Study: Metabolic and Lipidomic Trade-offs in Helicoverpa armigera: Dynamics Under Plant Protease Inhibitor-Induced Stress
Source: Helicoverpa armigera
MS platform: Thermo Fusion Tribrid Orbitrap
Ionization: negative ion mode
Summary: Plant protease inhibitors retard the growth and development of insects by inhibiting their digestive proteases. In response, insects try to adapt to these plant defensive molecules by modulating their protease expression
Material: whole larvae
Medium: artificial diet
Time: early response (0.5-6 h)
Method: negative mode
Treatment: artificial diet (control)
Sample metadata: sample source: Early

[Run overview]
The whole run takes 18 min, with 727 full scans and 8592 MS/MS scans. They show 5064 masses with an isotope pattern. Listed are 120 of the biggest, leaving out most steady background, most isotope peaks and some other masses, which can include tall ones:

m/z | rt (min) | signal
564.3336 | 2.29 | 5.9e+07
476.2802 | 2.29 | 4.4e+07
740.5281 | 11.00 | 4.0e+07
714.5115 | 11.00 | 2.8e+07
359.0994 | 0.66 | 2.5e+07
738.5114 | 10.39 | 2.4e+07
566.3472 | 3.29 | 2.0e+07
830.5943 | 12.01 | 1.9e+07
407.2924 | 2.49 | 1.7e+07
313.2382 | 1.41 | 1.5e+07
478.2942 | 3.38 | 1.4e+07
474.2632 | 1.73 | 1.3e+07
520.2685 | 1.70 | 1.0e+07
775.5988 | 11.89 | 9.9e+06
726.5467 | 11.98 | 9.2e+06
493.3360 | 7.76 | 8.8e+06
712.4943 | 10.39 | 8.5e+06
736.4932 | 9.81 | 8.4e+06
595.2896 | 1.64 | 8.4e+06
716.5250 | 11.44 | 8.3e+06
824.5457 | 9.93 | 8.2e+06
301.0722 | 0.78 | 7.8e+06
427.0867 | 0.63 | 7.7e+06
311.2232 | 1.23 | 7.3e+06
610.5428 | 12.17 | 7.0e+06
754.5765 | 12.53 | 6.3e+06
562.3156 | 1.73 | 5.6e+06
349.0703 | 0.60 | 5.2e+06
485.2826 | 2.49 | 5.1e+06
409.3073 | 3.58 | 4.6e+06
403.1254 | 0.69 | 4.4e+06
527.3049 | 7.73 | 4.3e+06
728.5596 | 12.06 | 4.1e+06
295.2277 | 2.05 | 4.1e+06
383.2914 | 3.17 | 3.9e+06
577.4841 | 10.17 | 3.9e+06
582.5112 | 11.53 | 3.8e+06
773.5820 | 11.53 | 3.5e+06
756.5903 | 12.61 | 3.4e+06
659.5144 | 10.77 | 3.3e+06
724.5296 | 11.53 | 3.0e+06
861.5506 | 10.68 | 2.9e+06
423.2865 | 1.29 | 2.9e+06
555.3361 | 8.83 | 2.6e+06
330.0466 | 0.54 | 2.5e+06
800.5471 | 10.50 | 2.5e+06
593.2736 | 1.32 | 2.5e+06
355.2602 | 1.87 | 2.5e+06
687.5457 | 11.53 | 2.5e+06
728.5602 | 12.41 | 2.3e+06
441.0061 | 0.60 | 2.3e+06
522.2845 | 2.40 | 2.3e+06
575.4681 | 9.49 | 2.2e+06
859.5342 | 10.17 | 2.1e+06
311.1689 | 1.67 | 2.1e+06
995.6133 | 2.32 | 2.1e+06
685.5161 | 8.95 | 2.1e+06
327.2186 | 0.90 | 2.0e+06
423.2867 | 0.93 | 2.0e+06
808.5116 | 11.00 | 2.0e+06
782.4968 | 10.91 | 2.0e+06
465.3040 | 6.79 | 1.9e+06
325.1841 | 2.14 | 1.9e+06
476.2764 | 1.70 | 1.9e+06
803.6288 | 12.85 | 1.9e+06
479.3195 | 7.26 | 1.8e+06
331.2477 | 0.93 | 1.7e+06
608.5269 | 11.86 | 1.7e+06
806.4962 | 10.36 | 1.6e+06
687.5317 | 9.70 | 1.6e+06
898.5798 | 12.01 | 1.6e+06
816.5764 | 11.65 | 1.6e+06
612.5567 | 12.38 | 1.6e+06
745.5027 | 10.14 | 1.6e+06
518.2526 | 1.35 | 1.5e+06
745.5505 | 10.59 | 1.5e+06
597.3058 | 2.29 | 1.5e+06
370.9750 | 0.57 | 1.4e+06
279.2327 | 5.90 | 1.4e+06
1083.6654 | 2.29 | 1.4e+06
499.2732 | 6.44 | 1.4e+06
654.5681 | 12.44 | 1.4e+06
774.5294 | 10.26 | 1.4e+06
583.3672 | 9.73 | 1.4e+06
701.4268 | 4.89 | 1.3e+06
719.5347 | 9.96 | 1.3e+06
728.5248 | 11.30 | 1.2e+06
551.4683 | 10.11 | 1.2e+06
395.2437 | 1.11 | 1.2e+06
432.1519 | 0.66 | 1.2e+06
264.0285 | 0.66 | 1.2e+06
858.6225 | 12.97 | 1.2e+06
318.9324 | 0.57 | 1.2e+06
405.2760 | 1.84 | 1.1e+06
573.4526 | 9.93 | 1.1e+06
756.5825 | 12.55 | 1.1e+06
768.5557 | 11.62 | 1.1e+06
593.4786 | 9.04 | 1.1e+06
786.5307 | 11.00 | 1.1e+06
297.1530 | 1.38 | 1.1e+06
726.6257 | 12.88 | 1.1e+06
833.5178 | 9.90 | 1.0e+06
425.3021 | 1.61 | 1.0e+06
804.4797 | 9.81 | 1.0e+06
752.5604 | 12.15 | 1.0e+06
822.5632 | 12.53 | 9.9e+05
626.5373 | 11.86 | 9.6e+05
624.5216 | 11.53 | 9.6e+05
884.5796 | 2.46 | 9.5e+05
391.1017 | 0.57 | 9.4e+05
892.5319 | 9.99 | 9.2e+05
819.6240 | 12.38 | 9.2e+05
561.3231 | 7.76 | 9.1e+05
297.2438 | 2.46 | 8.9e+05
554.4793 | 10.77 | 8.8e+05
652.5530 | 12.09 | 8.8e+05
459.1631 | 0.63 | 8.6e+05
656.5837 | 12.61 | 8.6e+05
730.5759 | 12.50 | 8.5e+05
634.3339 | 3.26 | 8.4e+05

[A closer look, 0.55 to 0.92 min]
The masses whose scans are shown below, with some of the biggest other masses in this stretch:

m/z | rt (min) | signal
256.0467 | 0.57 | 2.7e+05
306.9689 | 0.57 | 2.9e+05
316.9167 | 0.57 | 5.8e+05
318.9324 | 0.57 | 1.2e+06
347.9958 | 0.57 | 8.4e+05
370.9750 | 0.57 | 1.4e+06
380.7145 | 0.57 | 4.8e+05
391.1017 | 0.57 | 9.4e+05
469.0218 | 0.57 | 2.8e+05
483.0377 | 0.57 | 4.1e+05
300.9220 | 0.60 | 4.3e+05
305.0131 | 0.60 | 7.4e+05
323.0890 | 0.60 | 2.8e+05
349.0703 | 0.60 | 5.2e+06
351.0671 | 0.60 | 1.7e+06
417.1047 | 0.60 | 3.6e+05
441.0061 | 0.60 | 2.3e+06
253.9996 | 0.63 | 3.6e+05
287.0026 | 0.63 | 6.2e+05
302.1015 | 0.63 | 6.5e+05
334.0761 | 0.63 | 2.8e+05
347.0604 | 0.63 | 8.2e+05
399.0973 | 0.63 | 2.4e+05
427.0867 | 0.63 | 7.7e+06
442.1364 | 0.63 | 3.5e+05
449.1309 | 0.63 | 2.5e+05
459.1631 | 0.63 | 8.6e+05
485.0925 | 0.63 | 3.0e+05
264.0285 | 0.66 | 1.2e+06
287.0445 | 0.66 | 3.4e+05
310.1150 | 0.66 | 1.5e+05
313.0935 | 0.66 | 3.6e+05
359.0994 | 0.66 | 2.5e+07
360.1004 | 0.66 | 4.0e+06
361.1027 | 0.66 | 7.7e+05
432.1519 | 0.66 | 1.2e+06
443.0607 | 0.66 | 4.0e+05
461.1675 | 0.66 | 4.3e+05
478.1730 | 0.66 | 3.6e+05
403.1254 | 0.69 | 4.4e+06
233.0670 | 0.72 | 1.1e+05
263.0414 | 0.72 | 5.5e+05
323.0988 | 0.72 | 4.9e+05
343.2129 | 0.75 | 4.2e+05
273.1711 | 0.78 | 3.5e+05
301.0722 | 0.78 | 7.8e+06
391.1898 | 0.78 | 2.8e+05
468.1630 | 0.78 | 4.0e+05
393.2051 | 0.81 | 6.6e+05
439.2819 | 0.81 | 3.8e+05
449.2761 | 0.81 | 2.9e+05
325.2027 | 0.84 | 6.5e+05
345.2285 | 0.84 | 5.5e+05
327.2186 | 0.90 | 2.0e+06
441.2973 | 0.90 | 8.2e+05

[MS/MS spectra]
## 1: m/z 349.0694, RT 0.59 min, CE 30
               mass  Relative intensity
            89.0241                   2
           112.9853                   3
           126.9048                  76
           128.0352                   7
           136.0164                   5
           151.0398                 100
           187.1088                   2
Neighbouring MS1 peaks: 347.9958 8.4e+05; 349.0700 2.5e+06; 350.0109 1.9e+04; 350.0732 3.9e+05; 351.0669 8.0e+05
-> Ion C14H18ClO8-, likely [M+Cl]- of C14H18O8; structure open.
Possible structures for C14H18O8 [M+Cl]- (probability):
  COC(=O)c1ccc(OC2OC(CO)C(O)C(O)C2O)cc1 (0.49)
  COC(=O)c1cccc(OC2OC(CO)C(O)C(O)C2O)c1 (0.05)
  other (0.46)
Peaks:
  151.0398: C8H7O3- (loss of C6H11ClO5)

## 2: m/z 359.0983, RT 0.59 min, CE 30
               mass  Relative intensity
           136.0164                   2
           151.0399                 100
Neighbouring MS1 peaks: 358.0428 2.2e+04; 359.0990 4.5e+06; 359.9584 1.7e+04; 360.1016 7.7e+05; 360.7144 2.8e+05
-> [M+HCOO]- of C14H18O8; a weak lead is COC(=O)c1ccc(OC2OC(CO)C(O)C(O)C2O)cc1 or something close to it.
Peaks:
  151.0399: C8H7O3-

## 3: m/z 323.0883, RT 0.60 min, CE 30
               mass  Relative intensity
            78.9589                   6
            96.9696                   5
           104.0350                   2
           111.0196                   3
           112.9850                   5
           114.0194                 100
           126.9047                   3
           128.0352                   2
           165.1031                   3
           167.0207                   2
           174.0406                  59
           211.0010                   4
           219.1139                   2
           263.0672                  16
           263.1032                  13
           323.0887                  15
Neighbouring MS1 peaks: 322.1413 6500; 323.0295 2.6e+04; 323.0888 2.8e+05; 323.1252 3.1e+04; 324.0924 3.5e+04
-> Precursor loses C2H4O2 to 263.0672. Formula candidates: C14H15N2O7-, score 0.70. The first would be C14H16N2O7 as [M-H]-. If C14H15N2O7-: assigned product ions: 263.0672 C12H11N2O5-, 174.0406 C6H8NO5-, 114.0194 C4H4NO3-.

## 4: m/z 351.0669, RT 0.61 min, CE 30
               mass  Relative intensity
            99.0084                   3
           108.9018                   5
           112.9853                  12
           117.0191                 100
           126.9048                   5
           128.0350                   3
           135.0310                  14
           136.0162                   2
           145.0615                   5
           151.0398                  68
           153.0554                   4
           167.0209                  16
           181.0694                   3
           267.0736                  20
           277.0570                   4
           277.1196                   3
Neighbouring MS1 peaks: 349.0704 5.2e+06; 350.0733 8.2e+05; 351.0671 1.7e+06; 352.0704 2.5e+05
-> Ion C14H18ClO8-, likely [M+Cl]- of C14H18O8; structure open. The selected precursor is its M+2 isotope peak.

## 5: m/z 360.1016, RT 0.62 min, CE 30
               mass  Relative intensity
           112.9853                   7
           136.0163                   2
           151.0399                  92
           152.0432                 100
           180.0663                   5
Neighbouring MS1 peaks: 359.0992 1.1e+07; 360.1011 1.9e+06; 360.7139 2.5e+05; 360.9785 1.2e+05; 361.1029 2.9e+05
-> Composition C15H19O10-; not identified further. The selected precursor is its M+1 isotope peak.

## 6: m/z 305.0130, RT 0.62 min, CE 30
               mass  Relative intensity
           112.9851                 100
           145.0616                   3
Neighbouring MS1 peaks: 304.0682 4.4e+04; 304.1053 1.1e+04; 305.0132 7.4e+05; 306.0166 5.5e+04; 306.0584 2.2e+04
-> Reads as inorganic or metal-containing ion.

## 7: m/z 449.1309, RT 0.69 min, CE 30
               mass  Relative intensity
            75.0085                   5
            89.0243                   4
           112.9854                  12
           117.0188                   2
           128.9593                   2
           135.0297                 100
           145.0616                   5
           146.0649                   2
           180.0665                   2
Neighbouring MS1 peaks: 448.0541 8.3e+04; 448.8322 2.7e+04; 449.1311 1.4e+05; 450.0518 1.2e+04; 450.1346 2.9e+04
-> Best ion formula, uncertain: C18H25O13-. Another ion of the same compound would help confirm this.
Peaks:
  75.0085: C2H3O3-
  89.0243: C3H5O3-
  135.0297: C4H7O5-

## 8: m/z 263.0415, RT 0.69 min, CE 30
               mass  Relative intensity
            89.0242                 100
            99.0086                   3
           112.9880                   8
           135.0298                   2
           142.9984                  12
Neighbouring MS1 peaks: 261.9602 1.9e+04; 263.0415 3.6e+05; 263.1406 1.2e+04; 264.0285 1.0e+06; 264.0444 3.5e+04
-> Composition C9H11O9-; not identified further.
Possible structures for C9H12O9 [M-H]- (probability):
  CC(O)C(=O)OC(O)(CO)C1OC(=O)C(O)=C1O (0.07)
  CC(O)C(=O)OC1(CO)OC(=O)C(CO)OC1=O (0.07)
  other (0.86)
Peaks:
  89.0242: C3H5O3- (loss of C6H6O6)
  112.9880: C4HO4- (loss of C5H10O5)
  142.9984: C5H3O5- (loss of C4H8O4)

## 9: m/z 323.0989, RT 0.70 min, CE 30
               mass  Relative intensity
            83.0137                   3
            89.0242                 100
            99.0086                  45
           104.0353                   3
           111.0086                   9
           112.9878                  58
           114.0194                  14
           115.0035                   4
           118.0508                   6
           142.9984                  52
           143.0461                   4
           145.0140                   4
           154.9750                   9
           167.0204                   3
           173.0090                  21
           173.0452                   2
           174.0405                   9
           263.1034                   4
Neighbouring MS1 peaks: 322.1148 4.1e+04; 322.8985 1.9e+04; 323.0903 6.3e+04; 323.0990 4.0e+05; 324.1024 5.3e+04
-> Composition C12H19O10-; not identified further.
Peaks:
  89.0242: C3H5O3-
  99.0086: C4H3O3-
  111.0086: C5H3O3-
  112.9878: C4HO4-
  115.0035: C4H3O4-
  142.9984: C5H3O5- (loss of C7H16O5)
  145.0140: C5H5O5- (loss of C7H14O5)
  173.0090: C6H5O6- (loss of C6H14O4)

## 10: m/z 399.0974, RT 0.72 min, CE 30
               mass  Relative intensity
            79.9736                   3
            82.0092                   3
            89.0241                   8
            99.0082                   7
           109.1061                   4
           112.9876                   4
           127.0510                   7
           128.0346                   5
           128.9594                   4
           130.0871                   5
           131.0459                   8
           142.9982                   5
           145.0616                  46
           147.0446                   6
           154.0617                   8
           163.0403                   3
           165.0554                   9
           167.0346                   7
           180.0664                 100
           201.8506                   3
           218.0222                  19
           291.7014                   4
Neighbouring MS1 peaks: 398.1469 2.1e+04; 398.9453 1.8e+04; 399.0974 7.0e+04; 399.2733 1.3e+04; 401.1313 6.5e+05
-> Formula candidates: C15H19N4O7S-, score 0.14.

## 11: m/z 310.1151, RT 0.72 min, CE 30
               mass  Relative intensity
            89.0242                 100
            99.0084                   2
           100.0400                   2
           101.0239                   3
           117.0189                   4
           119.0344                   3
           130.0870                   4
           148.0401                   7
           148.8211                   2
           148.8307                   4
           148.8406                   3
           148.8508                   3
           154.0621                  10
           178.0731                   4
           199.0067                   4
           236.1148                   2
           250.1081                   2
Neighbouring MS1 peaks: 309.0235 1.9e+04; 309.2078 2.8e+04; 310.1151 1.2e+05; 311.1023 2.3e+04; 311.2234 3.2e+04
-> Best ion formula, uncertain: C11H20NO9-.
Peaks:
  89.0242: C3H5O3-
  117.0189: C4H5O4- (loss of C7H15NO5)
  148.0401: C8H6NO2-

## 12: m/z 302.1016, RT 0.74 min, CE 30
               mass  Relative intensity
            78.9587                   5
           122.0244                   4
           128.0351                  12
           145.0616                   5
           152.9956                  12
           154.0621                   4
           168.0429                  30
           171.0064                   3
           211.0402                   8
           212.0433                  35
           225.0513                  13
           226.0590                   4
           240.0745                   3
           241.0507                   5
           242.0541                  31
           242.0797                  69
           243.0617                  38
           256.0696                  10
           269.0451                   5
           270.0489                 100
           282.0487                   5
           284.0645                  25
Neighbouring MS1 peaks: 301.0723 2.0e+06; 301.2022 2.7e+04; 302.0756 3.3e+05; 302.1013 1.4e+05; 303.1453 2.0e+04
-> Best ion formula, uncertain: C9H21NO8P-. The spectrum may be mixed.

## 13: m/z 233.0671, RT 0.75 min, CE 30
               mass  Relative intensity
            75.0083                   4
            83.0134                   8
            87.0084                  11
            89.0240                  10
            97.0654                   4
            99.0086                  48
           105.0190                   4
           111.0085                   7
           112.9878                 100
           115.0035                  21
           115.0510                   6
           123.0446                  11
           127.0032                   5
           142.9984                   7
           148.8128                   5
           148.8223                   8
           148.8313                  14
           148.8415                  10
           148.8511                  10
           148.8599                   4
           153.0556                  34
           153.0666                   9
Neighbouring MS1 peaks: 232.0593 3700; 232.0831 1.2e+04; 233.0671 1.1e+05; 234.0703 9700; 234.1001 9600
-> Best ion formula, uncertain: C9H13O7-.
Peaks:
  75.0083: C2H3O3- (loss of C7H10O4)
  83.0134: C4H3O2- (loss of C5H10O5)
  87.0084: C3H3O3- (loss of C6H10O4)
  89.0240: C3H5O3- (loss of C6H8O4)
  97.0654: C6H9O- (loss of C3H4O6)
  99.0086: C4H3O3- (loss of C5H10O4)
  105.0190: C3H5O4- (loss of C6H8O3)
  111.0085: C5H3O3- (loss of C4H10O4)
  112.9878: C4HO4- (loss of C5H12O3)
  115.0035: C4H3O4- (loss of C5H10O3)
  123.0446: C7H7O2- (loss of C2H6O5)
  127.0032: C5H3O4- (loss of C4H10O3)
  142.9984: C5H3O5- (loss of C4H10O2)
  153.0556: C8H9O3- (loss of CH4O4)

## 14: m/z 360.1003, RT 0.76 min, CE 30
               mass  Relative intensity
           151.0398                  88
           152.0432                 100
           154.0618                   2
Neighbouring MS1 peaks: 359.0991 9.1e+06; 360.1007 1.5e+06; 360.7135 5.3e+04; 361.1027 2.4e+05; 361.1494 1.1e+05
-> Composition C15H19O10-; not identified further. The selected precursor is its M+1 isotope peak.

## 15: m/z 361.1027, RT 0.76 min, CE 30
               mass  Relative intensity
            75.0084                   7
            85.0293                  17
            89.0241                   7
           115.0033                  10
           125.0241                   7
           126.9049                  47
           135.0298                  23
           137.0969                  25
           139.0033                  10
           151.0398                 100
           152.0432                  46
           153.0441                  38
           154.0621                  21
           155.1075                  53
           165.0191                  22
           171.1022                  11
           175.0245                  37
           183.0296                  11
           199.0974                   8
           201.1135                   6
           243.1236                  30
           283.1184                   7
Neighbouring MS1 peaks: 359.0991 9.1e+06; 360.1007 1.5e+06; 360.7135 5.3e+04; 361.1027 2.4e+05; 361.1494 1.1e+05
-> Not annotated.

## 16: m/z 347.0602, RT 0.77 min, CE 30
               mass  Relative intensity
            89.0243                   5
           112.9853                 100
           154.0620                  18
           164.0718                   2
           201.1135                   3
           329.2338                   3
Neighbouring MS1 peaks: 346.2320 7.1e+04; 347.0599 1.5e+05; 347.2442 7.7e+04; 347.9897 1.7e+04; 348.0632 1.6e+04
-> Best ion formula, uncertain: C11H14F3O9-. Another ion of the same compound would help confirm this.
Peaks:
  89.0243: C3H5O3-
  112.9853: C2F3O2-

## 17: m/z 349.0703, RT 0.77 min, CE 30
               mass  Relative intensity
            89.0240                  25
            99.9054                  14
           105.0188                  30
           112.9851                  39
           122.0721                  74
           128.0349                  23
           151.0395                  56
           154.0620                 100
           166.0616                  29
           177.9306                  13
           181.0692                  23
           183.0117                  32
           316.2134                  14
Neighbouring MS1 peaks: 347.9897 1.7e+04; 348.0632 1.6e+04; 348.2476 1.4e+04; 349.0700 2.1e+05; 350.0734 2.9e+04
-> Best ion formula, uncertain: C14H18ClO8-. This scan alone may not settle the call.

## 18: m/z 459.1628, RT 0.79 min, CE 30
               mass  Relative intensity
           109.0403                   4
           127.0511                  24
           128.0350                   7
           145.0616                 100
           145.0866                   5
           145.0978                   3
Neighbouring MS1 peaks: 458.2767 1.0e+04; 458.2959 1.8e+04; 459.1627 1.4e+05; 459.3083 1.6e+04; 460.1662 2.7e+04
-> Formula candidates: C19H27N2O11-, score 0.62. The first would be C19H28N2O11 as [M-H]-. If C19H27N2O11-: peaks explained: 145.0866 C7H13O3-, 145.0616 C5H9N2O3-, 128.0350 C5H6NO3-, 127.0511 C5H7N2O2-.

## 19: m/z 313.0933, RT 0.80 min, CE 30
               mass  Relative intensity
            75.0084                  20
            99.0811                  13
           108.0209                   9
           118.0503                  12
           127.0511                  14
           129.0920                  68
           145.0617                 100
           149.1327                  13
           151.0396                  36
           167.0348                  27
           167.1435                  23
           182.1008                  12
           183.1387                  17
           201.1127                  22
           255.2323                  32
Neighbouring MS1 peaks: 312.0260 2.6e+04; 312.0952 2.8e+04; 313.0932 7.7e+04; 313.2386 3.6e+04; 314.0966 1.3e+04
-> This mass peaks at the same time as that of scan 2, and the two masses fit one molecule, C14H18O8, as [M+HCOO]- there and [M-H]- here. That would make the ion C14H17O8-.

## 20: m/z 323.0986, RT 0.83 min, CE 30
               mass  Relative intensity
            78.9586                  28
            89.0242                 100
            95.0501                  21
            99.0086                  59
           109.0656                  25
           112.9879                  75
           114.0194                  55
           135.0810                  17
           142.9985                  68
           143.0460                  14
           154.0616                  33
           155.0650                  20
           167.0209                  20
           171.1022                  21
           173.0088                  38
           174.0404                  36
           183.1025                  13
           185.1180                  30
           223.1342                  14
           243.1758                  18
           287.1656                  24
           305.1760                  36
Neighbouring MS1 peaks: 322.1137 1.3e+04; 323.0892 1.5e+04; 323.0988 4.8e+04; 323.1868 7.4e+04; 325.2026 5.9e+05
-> Best ion formula, uncertain: C12H19O10-. The spectrum may be mixed.
Peaks:
  89.0242: C3H5O3-
  95.0501: C6H7O-
  99.0086: C4H3O3-
  109.0656: C7H9O-
  112.9879: C4HO4-
  135.0810: C9H11O- (loss of C3H8O9)
  142.9985: C5H3O5- (loss of C7H16O5)
  171.1022: C9H15O3- (loss of C3H4O7)
  173.0088: C6H5O6- (loss of C6H14O4)
  183.1025: C10H15O3- (loss of C2H4O7)

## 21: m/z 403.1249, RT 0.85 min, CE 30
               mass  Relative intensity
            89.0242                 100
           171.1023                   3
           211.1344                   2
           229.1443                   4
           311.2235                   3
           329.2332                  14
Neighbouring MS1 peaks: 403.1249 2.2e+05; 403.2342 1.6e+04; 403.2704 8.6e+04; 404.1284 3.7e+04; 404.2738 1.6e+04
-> Composition C17H23O11-; not identified further.
Peaks:
  89.0242: C3H5O3-

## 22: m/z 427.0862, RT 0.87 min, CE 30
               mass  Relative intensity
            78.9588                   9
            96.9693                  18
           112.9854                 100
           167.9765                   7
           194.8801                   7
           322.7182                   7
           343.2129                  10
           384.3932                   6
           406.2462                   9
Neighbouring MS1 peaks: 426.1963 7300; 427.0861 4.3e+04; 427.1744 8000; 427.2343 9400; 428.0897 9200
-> This mass peaks at the same time as that of scan 2, and the two masses fit one molecule, C14H18O8, as [M+HCOO]- there and [M+HCOO+HCOONa]- here. That would make the ion C16H20NaO12-.
Peaks:
  112.9854: C2H2NaO4-

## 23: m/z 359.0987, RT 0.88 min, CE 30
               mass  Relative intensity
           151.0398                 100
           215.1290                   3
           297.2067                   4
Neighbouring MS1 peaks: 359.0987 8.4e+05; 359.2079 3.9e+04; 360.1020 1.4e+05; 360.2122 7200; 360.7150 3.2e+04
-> [M+HCOO]- of C14H18O8; a weak lead is COC(=O)c1ccc(OC2OC(CO)C(O)C(O)C2O)cc1 or something close to it. Class: Organooxygen compounds.
Peaks:
  151.0398: C8H7O3-

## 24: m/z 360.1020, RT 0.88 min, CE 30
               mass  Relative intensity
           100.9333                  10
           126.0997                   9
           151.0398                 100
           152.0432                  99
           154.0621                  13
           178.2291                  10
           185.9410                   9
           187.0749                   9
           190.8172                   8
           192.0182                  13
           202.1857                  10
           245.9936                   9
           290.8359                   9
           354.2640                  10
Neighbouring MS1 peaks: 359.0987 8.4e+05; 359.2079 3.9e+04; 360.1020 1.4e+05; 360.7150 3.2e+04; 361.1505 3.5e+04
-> Composition C15H19O10-; not identified further. The selected precursor is its M+1 isotope peak.

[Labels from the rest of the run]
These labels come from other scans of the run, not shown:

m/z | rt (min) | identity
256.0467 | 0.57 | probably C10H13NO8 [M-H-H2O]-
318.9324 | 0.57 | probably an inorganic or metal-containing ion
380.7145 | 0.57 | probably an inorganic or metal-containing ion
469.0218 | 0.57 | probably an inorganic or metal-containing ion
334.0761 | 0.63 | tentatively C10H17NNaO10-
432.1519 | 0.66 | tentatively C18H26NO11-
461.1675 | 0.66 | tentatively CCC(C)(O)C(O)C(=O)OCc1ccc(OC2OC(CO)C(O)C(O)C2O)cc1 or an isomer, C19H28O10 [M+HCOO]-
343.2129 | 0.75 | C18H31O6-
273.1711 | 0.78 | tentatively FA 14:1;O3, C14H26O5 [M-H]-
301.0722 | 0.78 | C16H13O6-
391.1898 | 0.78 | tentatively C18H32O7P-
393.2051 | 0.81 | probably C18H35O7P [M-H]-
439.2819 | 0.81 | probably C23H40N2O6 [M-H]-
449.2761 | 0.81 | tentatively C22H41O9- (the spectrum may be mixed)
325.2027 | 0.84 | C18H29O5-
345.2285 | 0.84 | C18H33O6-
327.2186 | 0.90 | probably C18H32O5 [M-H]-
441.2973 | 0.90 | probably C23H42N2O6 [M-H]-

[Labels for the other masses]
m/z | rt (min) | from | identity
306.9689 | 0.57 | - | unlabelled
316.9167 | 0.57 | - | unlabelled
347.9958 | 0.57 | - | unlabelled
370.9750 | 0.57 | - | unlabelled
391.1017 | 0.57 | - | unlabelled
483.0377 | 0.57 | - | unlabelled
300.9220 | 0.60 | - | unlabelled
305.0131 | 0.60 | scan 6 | probably an inorganic or metal-containing ion
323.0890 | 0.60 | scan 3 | unlabelled
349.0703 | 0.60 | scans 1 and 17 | probably C14H18O8 [M+Cl]-
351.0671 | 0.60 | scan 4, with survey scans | probably an isotope peak of 349.0703
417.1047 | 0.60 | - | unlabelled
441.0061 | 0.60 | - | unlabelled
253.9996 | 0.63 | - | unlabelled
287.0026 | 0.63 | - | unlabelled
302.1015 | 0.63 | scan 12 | tentatively C9H21NO8P- (the spectrum may be mixed)
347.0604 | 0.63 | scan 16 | tentatively C11H14F3O9-
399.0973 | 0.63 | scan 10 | unlabelled
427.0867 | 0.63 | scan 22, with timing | probably [M+HCOO+HCOONa]- of the molecule that gives 359.0994 (tentatively COC(=O)c1ccc(OC2OC(CO)C(O)C(O)C2O)cc1 or an isomer)
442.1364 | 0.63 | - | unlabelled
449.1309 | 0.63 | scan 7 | tentatively C18H25O13-
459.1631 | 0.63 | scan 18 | unlabelled
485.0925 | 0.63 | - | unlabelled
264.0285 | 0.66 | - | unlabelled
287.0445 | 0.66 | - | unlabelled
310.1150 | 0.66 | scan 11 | tentatively C11H20NO9-
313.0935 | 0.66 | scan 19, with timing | probably [M-H]- of the molecule that gives 359.0994 (tentatively COC(=O)c1ccc(OC2OC(CO)C(O)C(O)C2O)cc1 or an isomer)
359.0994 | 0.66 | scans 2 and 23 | tentatively COC(=O)c1ccc(OC2OC(CO)C(O)C(O)C2O)cc1 or an isomer, C14H18O8 [M+HCOO]-
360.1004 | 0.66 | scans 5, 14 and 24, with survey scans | probably an isotope peak of 359.0994
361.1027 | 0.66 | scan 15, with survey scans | probably an isotope peak of 359.0994
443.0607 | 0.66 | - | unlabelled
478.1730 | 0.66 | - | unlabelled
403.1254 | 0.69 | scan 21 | C17H23O11-
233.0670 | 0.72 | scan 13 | tentatively C9H13O7-
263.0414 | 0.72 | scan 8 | C9H11O9-
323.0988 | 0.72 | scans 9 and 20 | C12H19O10-
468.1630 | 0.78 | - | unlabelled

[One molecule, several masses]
- At 0.66 min, 3 masses probably come from one molecule, tentatively COC(=O)c1ccc(OC2OC(CO)C(O)C(O)C2O)cc1 or an isomer (C14H18O8): 359.0994 [M+HCOO]-, 313.0935 [M-H]- and 427.0867 [M+HCOO+HCOONa]-.